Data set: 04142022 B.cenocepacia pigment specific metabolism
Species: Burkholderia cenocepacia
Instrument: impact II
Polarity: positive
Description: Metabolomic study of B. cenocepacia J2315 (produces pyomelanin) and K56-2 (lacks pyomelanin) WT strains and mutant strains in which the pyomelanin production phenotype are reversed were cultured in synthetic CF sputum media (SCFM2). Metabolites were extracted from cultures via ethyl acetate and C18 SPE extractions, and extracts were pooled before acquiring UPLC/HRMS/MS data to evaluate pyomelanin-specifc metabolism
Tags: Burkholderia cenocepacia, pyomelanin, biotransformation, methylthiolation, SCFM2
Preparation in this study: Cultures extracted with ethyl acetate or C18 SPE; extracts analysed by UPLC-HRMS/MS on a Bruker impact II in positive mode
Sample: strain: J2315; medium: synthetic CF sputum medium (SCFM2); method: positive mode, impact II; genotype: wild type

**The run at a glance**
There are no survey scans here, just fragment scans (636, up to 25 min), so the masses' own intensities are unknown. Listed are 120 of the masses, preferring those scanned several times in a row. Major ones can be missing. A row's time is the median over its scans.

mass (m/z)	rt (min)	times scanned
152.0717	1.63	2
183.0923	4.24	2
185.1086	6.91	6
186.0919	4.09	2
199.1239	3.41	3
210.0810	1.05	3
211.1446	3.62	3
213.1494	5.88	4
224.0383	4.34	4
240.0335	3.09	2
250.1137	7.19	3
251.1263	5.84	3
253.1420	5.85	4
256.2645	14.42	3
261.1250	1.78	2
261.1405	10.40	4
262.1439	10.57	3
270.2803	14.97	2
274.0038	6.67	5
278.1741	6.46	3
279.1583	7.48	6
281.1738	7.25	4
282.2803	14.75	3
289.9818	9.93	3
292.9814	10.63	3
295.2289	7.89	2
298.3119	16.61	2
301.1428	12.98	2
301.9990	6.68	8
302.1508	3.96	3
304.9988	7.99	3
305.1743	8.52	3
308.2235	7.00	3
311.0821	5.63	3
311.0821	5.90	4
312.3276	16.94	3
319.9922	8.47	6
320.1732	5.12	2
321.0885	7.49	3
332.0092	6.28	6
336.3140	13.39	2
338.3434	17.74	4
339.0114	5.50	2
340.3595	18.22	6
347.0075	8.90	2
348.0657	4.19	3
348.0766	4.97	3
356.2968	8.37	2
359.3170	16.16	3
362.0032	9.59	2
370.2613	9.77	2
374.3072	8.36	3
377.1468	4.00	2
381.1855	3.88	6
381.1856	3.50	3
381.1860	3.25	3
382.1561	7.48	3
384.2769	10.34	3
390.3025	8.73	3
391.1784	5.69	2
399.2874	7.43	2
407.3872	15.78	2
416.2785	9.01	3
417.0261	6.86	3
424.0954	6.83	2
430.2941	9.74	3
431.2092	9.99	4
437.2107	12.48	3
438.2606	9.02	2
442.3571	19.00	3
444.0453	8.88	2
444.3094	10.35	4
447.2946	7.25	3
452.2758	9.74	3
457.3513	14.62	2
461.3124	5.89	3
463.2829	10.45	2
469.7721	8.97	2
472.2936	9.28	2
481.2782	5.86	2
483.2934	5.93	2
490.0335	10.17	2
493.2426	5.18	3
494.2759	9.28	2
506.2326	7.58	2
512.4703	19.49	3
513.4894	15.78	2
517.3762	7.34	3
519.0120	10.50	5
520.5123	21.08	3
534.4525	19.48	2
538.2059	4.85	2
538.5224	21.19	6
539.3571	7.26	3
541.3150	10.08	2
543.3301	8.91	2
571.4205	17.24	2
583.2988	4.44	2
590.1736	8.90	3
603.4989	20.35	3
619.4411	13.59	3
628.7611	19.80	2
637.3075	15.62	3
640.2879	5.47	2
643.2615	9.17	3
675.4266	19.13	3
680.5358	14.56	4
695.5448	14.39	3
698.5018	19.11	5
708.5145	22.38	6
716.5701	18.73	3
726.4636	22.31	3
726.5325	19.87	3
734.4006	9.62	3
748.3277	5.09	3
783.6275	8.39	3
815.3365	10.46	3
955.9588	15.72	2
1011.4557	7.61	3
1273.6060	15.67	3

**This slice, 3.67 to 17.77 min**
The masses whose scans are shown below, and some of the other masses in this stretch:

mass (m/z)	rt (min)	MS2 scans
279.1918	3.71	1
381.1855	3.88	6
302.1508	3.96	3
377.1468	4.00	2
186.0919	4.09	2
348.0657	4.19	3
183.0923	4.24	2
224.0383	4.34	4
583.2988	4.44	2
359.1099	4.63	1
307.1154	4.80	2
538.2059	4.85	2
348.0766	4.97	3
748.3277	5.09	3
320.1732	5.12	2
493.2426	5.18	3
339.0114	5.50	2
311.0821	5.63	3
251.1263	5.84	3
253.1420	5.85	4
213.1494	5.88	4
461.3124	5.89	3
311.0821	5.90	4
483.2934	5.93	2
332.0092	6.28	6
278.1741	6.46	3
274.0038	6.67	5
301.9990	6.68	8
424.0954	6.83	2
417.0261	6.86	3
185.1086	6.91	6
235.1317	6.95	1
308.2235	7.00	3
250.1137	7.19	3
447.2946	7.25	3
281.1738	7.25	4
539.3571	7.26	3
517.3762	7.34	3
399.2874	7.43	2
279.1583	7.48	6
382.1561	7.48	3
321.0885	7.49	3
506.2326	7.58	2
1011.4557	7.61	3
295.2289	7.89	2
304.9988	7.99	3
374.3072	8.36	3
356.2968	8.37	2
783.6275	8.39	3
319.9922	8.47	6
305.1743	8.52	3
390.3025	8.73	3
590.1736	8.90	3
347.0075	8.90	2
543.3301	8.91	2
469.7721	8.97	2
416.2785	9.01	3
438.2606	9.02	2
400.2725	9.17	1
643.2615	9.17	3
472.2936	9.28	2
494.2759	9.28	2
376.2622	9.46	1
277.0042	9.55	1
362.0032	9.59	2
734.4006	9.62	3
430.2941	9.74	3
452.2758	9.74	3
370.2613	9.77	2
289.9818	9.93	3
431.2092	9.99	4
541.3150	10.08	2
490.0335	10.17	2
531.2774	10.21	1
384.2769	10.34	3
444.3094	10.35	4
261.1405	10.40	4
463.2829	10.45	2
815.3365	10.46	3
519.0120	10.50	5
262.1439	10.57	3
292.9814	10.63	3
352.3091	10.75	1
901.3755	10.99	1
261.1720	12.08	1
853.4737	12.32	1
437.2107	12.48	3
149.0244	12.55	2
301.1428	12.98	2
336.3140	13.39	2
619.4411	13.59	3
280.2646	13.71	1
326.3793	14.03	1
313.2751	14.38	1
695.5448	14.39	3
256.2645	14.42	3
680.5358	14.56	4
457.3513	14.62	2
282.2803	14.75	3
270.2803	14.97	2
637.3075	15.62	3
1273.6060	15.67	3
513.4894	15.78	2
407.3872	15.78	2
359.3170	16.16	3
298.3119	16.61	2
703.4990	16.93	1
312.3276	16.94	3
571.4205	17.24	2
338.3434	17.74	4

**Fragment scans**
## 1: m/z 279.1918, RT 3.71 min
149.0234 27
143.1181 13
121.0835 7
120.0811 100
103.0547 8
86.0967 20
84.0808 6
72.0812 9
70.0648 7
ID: Formula candidates: C12H27N2O5+, score 0.41. Fragments with one fitting formula: 143.1181 C7H15N2O+, 86.0967 C5H12N+, 84.0808 C5H10N+, 72.0812 C4H10N+, 70.0648 C4H8N+.

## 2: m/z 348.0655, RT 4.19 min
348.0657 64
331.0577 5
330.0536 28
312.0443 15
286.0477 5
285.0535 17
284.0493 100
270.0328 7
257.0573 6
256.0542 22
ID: Formula candidates: C15H14N3O5S+, score 0.36. Precursor loses H2O to 330.0536, 2 H2O to 312.0443, CH2O2 + H2O to 284.0493.

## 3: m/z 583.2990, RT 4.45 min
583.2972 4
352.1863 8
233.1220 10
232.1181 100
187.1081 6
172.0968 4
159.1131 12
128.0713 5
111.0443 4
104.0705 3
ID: Formula candidates: C27H43N4O10+, score 0.08. Fragments with one fitting formula: 159.1131 C7H15N2O2+, 128.0713 C6H10NO2+.

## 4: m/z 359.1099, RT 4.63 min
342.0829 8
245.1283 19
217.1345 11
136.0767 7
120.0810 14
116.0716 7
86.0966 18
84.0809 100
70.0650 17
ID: Formula candidates: C14H19N2O9+, score 0.86; C15H23N2O4S2+, score 0.10. Assuming C14H19N2O9+: assigned ions: 342.0829 C14H16NO9+, 136.0767 C8H10NO+, 120.0810 C8H10N+, 116.0716 C5H10NO2+, 86.0966 C5H12N+, 84.0809 C5H10N+, 70.0650 C4H8N+.

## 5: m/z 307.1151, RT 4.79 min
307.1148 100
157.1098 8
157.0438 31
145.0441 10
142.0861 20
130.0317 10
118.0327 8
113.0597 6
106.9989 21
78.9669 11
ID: Formula candidates: C12H23N2O3S2+, score 0.21.

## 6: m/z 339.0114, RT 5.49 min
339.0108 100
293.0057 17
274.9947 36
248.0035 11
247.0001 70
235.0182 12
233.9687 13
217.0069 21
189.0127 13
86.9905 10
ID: Best ion formula, uncertain: C13H11N2O5S2+. Confidence 0.68.
Peaks:
339.0108 precursor
293.0057 C12H9N2O3S2+ (CH2O2 lost)
274.9947 C12H7N2O2S2+ (CH2O2 + H2O lost)
247.0001 C11H7N2OS2+ (C2H4O4 lost)
235.0182 C10H7N2O3S+ (C3H4O2S lost)
189.0127 C9H5N2OS+ (C4H6O4S lost)
86.9905 C3H3OS+

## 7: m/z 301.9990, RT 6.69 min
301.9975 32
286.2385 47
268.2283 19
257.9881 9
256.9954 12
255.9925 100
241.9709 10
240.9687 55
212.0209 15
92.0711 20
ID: Likely metal adduct ion. Confidence 0.57.

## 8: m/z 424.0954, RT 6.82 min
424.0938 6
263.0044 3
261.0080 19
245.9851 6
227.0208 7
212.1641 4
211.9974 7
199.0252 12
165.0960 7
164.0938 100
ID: No annotation.

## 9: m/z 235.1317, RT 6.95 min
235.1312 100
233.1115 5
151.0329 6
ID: Best ion formula, uncertain: C12H20NaO3+. Another ion of the same compound would help confirm this.

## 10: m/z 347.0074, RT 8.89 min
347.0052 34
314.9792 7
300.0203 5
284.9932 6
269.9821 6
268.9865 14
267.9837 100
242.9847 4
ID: Likely inorganic or metal-containing ion. Confidence 0.80.

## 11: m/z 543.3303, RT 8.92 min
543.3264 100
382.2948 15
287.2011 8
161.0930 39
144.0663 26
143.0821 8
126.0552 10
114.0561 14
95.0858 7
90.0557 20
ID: Likely formula C27H46N2O9 ([M+H]+, ion C27H47N2O9+). Confidence 0.86.
Peaks:
543.3264 precursor
382.2948 C22H40NO4+ (C5H7NO5 lost)
287.2011 C19H27O2+
161.0930 C6H13N2O3+
144.0663 C6H10NO3+
143.0821 C6H11N2O2+
126.0552 C6H8NO2+
114.0561 C5H8NO2+
95.0858 C7H11+
90.0557 C3H8NO2+

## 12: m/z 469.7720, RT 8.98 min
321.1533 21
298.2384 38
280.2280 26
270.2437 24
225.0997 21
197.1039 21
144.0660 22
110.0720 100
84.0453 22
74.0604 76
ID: Fragments with one fitting formula: 144.0660 C6H10NO3+, 84.0453 C4H6NO+, 74.0604 C3H8NO+.

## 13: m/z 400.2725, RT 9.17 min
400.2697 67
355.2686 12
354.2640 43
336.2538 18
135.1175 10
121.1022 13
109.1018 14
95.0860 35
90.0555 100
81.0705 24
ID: Likely formula C21H37NO6 ([M+H]+, ion C21H38NO6+). Confidence 0.82.
Peaks:
400.2697 precursor
354.2640 C20H36NO4+ (CH2O2 lost)
336.2538 C20H34NO3+ (CH2O2 + H2O lost)
135.1175 C10H15+
121.1022 C9H13+
109.1018 C8H13+
95.0860 C7H11+
90.0555 C3H8NO2+
81.0705 C6H9+

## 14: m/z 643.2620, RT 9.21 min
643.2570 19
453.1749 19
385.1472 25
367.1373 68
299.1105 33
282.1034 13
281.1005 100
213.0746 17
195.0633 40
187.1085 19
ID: Likely CC(O)CC(=O)OC(C)CC(=O)OC(C)CC(=O)OC(C)CC(=O)OC(C)CC(=O)OC(C)CC(=O)OC(C)CC(=O)O (C28H44O15, [M+Na]+). Confidence 0.79. Likely class: Carboxylic acids and derivatives.
Peaks:
643.2570 precursor
385.1472 C16H26NaO9+
367.1373 C16H24NaO8+
299.1105 C12H20NaO7+
281.1005 C12H18NaO6+
213.0746 C8H14NaO5+
195.0633 C8H12NaO4+
Chance of each structure for C28H44O15 [M+Na]+:
79% CC(O)CC(=O)OC(C)CC(=O)OC(C)CC(=O)OC(C)CC(=O)OC(C)CC(=O)OC(C)CC(=O)OC(C)CC(=O)O
21% something else

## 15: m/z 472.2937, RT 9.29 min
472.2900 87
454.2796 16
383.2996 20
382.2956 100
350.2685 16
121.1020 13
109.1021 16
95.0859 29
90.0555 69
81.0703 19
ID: Likely formula C24H41NO8 ([M+H]+, ion C24H42NO8+). Confidence 0.85. Likely class: Carboxylic acids and derivatives.
Peaks:
472.2900 precursor
454.2796 C24H40NO7+ (H2O lost)
382.2956 C22H40NO4+ (C2H2O4 lost)
350.2685 C21H36NO3+ (C3H6O5 lost)
121.1020 C9H13+
109.1021 C8H13+
95.0859 C7H11+
90.0555 C3H8NO2+
81.0703 C6H9+

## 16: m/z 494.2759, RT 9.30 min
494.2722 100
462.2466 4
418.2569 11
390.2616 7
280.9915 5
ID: Elutes with scan 15, and the two masses fit one molecule, C24H41NO8, as [M+H]+ there and [M+Na]+ here. The ion is then C24H41NNaO8+.
Peaks:
494.2722 precursor
462.2466 C23H37NNaO7+ (CH4O lost)
418.2569 C22H37NNaO5+ (C2H4O3 lost)
390.2616 C21H37NNaO4+ (C3H4O4 lost)

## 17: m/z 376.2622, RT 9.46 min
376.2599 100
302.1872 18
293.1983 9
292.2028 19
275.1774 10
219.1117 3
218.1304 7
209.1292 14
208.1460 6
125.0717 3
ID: [M+H]+ of C21H33N3O3; best candidate, uncertain: CC(C)(C)C(=O)Nc1cc(NC(=O)C(C)(C)C)cc(NC(=O)C(C)(C)C)c1. Confidence 0.68. Likely class: Benzene and substituted derivatives.
Peaks:
376.2599 precursor
302.1872 C17H24N3O2+ (C4H10O lost)
293.1983 C17H27NO3+•
292.2028 C16H26N3O2+ (C5H8O lost)
218.1304 C14H18O2+•
209.1292 C11H17N2O2+ (C10H17NO lost)
208.1460 C13H20O2+•
125.0717 C6H9N2O+
Chance of each structure for C21H33N3O3 [M+H]+:
68% CC(C)(C)C(=O)Nc1cc(NC(=O)C(C)(C)C)cc(NC(=O)C(C)(C)C)c1
32% something else

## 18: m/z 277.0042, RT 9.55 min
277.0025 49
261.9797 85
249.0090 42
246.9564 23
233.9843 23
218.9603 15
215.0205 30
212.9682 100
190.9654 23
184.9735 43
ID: Likely inorganic or metal-containing ion. Confidence 0.80.

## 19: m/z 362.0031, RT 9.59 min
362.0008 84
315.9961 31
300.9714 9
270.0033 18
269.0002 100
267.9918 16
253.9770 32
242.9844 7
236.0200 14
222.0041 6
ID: Likely metal adduct ion. Confidence 0.56.

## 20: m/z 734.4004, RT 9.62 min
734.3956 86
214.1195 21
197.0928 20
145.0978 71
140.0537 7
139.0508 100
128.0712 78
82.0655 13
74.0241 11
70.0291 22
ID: Fragments with one fitting formula: 145.0978 C6H13N2O2+, 139.0508 C6H7N2O2+, 128.0712 C6H10NO2+, 82.0655 C5H8N+, 74.0241 C2H4NO2+, 70.0291 C3H4NO+.

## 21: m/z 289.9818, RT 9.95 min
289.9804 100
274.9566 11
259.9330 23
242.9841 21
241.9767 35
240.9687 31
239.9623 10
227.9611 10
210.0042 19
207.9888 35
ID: Likely inorganic or metal-containing ion. Confidence 0.80.

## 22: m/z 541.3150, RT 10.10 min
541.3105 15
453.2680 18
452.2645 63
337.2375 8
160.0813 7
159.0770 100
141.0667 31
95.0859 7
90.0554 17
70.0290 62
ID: Best ion formula, uncertain: C27H45N2O9+. Confidence 0.68.
Peaks:
541.3105 precursor
452.2645 C24H38NO7+ (C3H7NO2 lost)
337.2375 C20H33O4+
159.0770 C6H11N2O3+
141.0667 C6H9N2O2+
95.0859 C7H11+
90.0554 C3H8NO2+
70.0290 C3H4NO+

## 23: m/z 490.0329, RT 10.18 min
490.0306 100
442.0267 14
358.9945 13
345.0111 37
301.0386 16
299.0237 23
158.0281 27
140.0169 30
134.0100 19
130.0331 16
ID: Precursor loses CH4S to 442.0267.

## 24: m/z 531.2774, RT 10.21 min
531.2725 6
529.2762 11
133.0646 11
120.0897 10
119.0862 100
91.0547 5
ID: Formula candidates: C34H35N4O2+, score 0.08. Fragments with one fitting formula: 119.0862 C9H11+.

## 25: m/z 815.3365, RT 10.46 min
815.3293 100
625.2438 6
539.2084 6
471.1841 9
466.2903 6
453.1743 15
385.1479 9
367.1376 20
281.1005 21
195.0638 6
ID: Likely CC(O)CC(=O)OC(C)CC(=O)OC(C)CC(=O)OC(C)CC(=O)OC(C)CC(=O)OC(C)CC(=O)OC(C)CC(=O)OC(C)CC(=O)OC(C)CC(=O)O (C36H56O19, [M+Na]+). Confidence 0.79. Likely class: Carboxylic acids and derivatives.
Peaks:
815.3293 precursor
539.2084 C24H36NaO12+
471.1841 C20H32NaO11+
385.1479 C16H26NaO9+
367.1376 C16H24NaO8+
281.1005 C12H18NaO6+
195.0638 C8H12NaO4+
Chance of each structure for C36H56O19 [M+Na]+:
79% CC(O)CC(=O)OC(C)CC(=O)OC(C)CC(=O)OC(C)CC(=O)OC(C)CC(=O)OC(C)CC(=O)OC(C)CC(=O)OC(C)CC(=O)OC(C)CC(=O)O
21% something else

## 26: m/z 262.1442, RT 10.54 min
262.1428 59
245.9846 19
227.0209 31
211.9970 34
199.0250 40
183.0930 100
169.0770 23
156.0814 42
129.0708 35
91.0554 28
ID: Fragments with one fitting formula: 156.0814 C11H10N+, 129.0708 C10H9+.

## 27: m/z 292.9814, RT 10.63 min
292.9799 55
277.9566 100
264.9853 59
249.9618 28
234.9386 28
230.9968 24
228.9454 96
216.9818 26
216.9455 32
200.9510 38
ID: Likely inorganic or metal-containing ion. Confidence 0.80.

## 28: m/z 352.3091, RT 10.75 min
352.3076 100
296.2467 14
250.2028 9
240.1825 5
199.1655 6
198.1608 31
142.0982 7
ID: [M+H]+ of C19H37N5O; best candidate, uncertain: 4,6-bis(dibutylamino)-1H-1,3,5-triazin-2-one, CCCCN(CCCC)c1nc(N(CCCC)CCCC)[nH]c(=O)n1. Confidence 0.55.
Peaks:
352.3076 precursor
250.2028 C13H24N5+ (C6H14O lost)
240.1825 C11H22N5O+ (C8H16 lost)
198.1608 C10H20N3O+ (C9H18N2 lost)
142.0982 C6H12N3O+
Chance of each structure for C19H37N5O [M+H]+:
55% 4,6-bis(dibutylamino)-1H-1,3,5-triazin-2-one, CCCCN(CCCC)c1nc(N(CCCC)CCCC)[nH]c(=O)n1
45% something else

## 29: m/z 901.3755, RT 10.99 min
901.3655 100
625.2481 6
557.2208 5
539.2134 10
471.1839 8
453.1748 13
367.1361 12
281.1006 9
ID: [M+Na]+ of C40H62O21; best candidate, uncertain: CC(O)CC(=O)OC(C)CC(=O)OC(C)CC(=O)OC(C)CC(=O)OC(C)CC(=O)OC(C)CC(=O)OC(C)CC(=O)OC(C)CC(=O)OC(C)CC(=O)OC(C)CC(=O)O. Confidence 0.65. Likely class: Carboxylic acids and derivatives. A better scan would help confirm this.
Peaks:
901.3655 precursor
557.2208 C24H38NaO13+
471.1839 C20H32NaO11+
367.1361 C16H24NaO8+
281.1006 C12H18NaO6+
Chance of each structure for C40H62O21 [M+Na]+:
65% CC(O)CC(=O)OC(C)CC(=O)OC(C)CC(=O)OC(C)CC(=O)OC(C)CC(=O)OC(C)CC(=O)OC(C)CC(=O)OC(C)CC(=O)OC(C)CC(=O)OC(C)CC(=O)O
35% something else

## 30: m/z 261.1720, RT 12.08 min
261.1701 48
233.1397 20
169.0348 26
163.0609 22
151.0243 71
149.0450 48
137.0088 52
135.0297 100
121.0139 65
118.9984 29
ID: Precursor loses C2H4 to 233.1397.

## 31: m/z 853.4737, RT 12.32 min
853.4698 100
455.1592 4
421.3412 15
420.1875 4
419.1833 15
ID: Best ion formula, uncertain: C46H70NaO13+. Another ion of the same compound would help confirm this.

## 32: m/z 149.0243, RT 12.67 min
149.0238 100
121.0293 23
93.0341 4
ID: Composition C8H5O3+; not identified further. Confidence 1.00.
Peaks:
149.0238 precursor
121.0293 C7H5O2+ (CO lost)
93.0341 C6H5O+ (C2O2 lost)

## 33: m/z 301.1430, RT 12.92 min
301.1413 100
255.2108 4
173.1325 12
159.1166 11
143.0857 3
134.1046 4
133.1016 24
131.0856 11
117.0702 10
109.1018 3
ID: Likely formula C16H22O4 ([M+Na]+, ion C16H22NaO4+). Confidence 0.71.
Peaks:
301.1413 precursor
173.1325 C13H17+ (C3H5NaO4 lost)
159.1166 C12H15+ (C4H7NaO4 lost)
143.0857 C11H11+ (C5H11NaO4 lost)
133.1016 C10H13+ (C6H9NaO4 lost)
131.0856 C10H11+ (C6H11NaO4 lost)
117.0702 C9H9+ (C7H13NaO4 lost)
109.1018 C8H13+ (C8H9NaO4 lost)

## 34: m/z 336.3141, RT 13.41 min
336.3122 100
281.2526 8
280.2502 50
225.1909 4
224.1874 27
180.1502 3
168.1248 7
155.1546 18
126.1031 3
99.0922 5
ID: [M+H]+ of C19H37N5; best candidate, uncertain: 2-N,2-N,4-N,4-N-tetrabutyl-1,3,5-triazine-2,4-diamine, CCCCN(CCCC)c1ncnc(N(CCCC)CCCC)n1. Confidence 0.60.
Peaks:
336.3122 precursor
280.2502 C15H30N5+ (C4H8 lost)
224.1874 C11H22N5+ (C8H16 lost)
180.1502 C10H18N3+ (C9H20N2 lost)
168.1248 C7H14N5+ (C12H24 lost)
155.1546 C9H19N2+ (C10H19N3 lost)
126.1031 C6H12N3+
99.0922 C5H11N2+
Chance of each structure for C19H37N5 [M+H]+:
60% 2-N,2-N,4-N,4-N-tetrabutyl-1,3,5-triazine-2,4-diamine, CCCCN(CCCC)c1ncnc(N(CCCC)CCCC)n1
3% CC(C)CN(CC(C)C)c1ncnc(N(CC(C)C)CC(C)C)n1 (in silico)
37% something else

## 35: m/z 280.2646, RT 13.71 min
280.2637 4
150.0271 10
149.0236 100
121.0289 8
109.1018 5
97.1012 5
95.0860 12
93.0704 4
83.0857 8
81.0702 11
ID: Best ion formula, uncertain: C18H34NO+. Much of the strong signal is not assigned to this ion.

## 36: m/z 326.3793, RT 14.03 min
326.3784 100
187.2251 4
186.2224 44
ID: Likely Didecyl-dimethylammonium, CCCCCCCCCC[N+](C)(C)CCCCCCCCCC or a close isomer (C22H48N, [M]+). Confidence 0.89. Likely class: Organonitrogen compounds. A better scan would help confirm this.
Peaks:
326.3784 precursor
186.2224 C12H28N+ (C10H20 lost)

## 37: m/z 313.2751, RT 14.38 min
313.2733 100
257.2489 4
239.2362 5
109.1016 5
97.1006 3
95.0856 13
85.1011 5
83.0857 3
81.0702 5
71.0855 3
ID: Likely the lipid MG 16:0 (C19H38O4, [M+H-H2O]+). Confidence 0.71.
Peaks:
313.2733 precursor
257.2489 C16H33O2+ (C3H4O lost)
109.1016 C8H13+
97.1006 C7H13+
95.0856 C7H11+
85.1011 C6H13+
83.0857 C6H11+
81.0702 C6H9+
71.0855 C5H11+

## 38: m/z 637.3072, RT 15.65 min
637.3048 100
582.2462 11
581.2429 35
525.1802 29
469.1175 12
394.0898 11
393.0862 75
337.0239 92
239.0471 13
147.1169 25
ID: Best ion formula, uncertain: C33H51O8P2+. Confidence 0.58.
Peaks:
637.3048 precursor
581.2429 C29H43O8P2+ (C4H8 lost)
525.1802 C25H35O8P2+ (C8H16 lost)
469.1175 C21H27O8P2+ (C12H24 lost)
393.0862 C15H23O8P2+
337.0239 C11H15O8P2+
239.0471 C11H12O4P+
147.1169 C11H15+

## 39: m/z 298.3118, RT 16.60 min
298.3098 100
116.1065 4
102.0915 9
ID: Likely formula C19H39NO ([M+H]+, ion C19H40NO+). Confidence 0.94. Likely class: Fatty Acyls.
Peaks:
298.3098 precursor
116.1065 C6H14NO+ (C13H26 lost)
102.0915 C5H12NO+ (C14H28 lost)

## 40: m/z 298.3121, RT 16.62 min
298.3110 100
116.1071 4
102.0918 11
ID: Likely formula C19H39NO ([M+H]+, ion C19H40NO+). Confidence 0.94. Likely class: Fatty Acyls.
Peaks:
298.3110 precursor
116.1071 C6H14NO+ (C13H26 lost)
102.0918 C5H12NO+ (C14H28 lost)

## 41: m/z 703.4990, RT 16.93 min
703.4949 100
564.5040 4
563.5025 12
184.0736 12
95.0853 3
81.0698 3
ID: Fragments with one fitting formula: 95.0853 C7H11+, 81.0698 C6H9+.

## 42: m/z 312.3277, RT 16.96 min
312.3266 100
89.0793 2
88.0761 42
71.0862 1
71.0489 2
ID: Likely formula C20H41NO ([M+H]+, ion C20H42NO+). Confidence 0.72.
Peaks:
312.3266 precursor
88.0761 C4H10NO+
71.0489 C4H7O+
Chance of each structure for C20H41NO [M+H]+:
12% 4-hexadecylmorpholine, CCCCCCCCCCCCCCCCN1CCOCC1
88% something else

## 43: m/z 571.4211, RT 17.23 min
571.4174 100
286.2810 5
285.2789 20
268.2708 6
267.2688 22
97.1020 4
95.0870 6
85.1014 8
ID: Formula candidates: C32H59O8+, score 0.22. Fragments with one fitting formula: 97.1020 C7H13+, 85.1014 C6H13+.

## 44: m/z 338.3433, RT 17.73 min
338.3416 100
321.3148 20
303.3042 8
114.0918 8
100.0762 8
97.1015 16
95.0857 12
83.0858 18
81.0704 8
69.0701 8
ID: Likely formula C22H43NO ([M+H]+, ion C22H44NO+). Confidence 0.96. Likely class: Fatty Acyls.
Peaks:
338.3416 precursor
321.3148 C22H41O+ (NH3 lost)
303.3042 C22H39+ (H2O + NH3 lost)
114.0918 C6H12NO+
100.0762 C5H10NO+
97.1015 C7H13+
95.0857 C7H11+
83.0858 C6H11+
81.0704 C6H9+
69.0701 C5H9+

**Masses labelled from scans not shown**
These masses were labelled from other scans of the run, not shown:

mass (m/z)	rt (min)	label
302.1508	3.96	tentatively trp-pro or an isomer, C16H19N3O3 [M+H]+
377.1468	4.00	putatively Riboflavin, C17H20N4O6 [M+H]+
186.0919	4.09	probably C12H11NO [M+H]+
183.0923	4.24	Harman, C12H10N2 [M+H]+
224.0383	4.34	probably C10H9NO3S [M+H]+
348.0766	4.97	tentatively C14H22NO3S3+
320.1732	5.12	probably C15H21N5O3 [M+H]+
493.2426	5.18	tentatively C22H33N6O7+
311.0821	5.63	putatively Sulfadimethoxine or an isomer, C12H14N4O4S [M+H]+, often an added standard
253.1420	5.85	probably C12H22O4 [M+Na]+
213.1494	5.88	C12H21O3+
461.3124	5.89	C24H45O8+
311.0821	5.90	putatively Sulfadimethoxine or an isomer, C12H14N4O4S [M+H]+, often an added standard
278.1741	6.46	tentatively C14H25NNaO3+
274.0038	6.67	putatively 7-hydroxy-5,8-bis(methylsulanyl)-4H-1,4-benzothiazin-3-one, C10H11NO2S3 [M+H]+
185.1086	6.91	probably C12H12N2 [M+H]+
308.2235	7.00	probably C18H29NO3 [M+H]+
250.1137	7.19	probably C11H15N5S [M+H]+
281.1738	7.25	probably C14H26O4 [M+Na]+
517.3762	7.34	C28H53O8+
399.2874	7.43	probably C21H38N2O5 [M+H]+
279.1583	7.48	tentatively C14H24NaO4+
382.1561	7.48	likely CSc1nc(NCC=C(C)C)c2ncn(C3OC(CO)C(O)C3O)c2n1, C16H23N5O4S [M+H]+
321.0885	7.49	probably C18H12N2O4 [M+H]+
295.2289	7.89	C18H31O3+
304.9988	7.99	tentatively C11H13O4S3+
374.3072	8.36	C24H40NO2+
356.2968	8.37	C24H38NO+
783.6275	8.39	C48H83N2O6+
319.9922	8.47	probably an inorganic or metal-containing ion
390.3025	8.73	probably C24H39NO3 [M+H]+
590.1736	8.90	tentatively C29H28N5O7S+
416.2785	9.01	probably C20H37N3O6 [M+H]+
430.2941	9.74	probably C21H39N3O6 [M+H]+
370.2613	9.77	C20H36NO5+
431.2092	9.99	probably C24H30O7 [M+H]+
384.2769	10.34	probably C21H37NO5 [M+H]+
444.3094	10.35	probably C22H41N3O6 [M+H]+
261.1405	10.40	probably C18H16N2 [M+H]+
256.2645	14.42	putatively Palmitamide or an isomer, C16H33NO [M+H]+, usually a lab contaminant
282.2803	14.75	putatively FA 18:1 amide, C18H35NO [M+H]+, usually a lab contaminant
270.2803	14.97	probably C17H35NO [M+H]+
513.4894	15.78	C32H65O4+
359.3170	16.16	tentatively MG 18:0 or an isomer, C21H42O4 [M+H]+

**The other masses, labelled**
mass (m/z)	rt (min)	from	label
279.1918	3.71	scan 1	unlabelled
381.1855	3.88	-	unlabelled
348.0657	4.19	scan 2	unlabelled
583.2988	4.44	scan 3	unlabelled
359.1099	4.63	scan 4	unlabelled
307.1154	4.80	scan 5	unlabelled
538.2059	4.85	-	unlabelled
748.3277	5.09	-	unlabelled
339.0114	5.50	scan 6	tentatively C13H11N2O5S2+
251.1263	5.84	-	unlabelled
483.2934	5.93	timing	probably [2M+Na]+ of the molecule that gives 253.1420 (C12H22O4)
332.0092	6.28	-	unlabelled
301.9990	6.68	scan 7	probably a metal adduct ion
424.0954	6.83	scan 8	unlabelled
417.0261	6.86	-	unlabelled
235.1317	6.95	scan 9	tentatively C12H20NaO3+
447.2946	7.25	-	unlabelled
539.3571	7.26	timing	probably [2M+Na]+ of the molecule that gives 281.1738 (C14H26O4)
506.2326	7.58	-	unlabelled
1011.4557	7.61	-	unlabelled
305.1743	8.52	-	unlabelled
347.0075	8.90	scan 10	probably an inorganic or metal-containing ion
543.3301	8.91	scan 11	probably C27H46N2O9 [M+H]+
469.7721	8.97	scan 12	unlabelled
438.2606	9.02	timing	probably [M+Na]+ of the molecule that gives 416.2785 (C20H37N3O6)
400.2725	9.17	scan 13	probably C21H37NO6 [M+H]+
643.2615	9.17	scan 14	likely CC(O)CC(=O)OC(C)CC(=O)OC(C)CC(=O)OC(C)CC(=O)OC(C)CC(=O)OC(C)CC(=O)OC(C)CC(=O)O, C28H44O15 [M+Na]+, usually a lab contaminant
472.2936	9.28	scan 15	probably C24H41NO8 [M+H]+
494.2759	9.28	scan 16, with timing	probably [M+Na]+ of the molecule that gives 472.2936 (C24H41NO8)
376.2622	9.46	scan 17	tentatively CC(C)(C)C(=O)Nc1cc(NC(=O)C(C)(C)C)cc(NC(=O)C(C)(C)C)c1, C21H33N3O3 [M+H]+, usually a lab contaminant
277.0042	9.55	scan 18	probably an inorganic or metal-containing ion
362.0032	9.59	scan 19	probably a metal adduct ion
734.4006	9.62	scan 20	unlabelled
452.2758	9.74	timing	probably [M+Na]+ of the molecule that gives 430.2941 (C21H39N3O6)
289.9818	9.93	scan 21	probably an inorganic or metal-containing ion
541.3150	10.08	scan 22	tentatively C27H45N2O9+
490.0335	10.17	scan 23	unlabelled
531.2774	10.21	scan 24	unlabelled
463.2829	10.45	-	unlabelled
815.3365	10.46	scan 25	likely CC(O)CC(=O)OC(C)CC(=O)OC(C)CC(=O)OC(C)CC(=O)OC(C)CC(=O)OC(C)CC(=O)OC(C)CC(=O)OC(C)CC(=O)OC(C)CC(=O)O, C36H56O19 [M+Na]+, usually a lab contaminant
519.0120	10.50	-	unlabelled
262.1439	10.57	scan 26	unlabelled
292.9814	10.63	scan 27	probably an inorganic or metal-containing ion
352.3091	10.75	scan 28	tentatively 4,6-bis(dibutylamino)-1H-1,3,5-triazin-2-one, C19H37N5O [M+H]+
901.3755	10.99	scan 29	tentatively CC(O)CC(=O)OC(C)CC(=O)OC(C)CC(=O)OC(C)CC(=O)OC(C)CC(=O)OC(C)CC(=O)OC(C)CC(=O)OC(C)CC(=O)OC(C)CC(=O)OC(C)CC(=O)O, C40H62O21 [M+Na]+
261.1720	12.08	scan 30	unlabelled
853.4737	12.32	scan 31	tentatively C46H70NaO13+
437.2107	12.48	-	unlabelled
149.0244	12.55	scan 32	C8H5O3+
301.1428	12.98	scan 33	probably C16H22O4 [M+Na]+
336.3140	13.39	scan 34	tentatively 2-N,2-N,4-N,4-N-tetrabutyl-1,3,5-triazine-2,4-diamine, C19H37N5 [M+H]+, usually a lab contaminant
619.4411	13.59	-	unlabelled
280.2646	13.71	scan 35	tentatively C18H34NO+ (the spectrum may be mixed)
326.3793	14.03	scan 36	likely Didecyl-dimethylammonium or an isomer, C22H48N [M]+, usually a lab contaminant
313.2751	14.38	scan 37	likely MG 16:0, C19H38O4 [M+H-H2O]+
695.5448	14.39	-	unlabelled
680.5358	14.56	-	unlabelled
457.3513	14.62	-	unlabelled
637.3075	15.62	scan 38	tentatively C33H51O8P2+
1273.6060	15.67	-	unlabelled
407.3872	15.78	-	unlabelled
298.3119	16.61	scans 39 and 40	probably C19H39NO [M+H]+
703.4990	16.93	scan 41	unlabelled
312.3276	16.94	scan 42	probably C20H41NO [M+H]+
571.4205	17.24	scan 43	unlabelled
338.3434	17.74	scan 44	probably C22H43NO [M+H]+

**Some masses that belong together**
- At 5.85 min, 2 masses probably come from one molecule, C12H22O4: 253.1420 [M+Na]+ and 483.2934 [2M+Na]+.
- At 7.25 min, 2 masses probably come from one molecule, C14H26O4: 281.1738 [M+Na]+ and 539.3571 [2M+Na]+.
- At 9.01 min, 2 masses probably come from one molecule, C20H37N3O6: 416.2785 [M+H]+ and 438.2606 [M+Na]+.
- At 9.28 min, 2 masses probably come from one molecule, C24H41NO8: 472.2936 [M+H]+ and 494.2759 [M+Na]+.
- At 9.74 min, 2 masses probably come from one molecule, C21H39N3O6: 430.2941 [M+H]+ and 452.2758 [M+Na]+.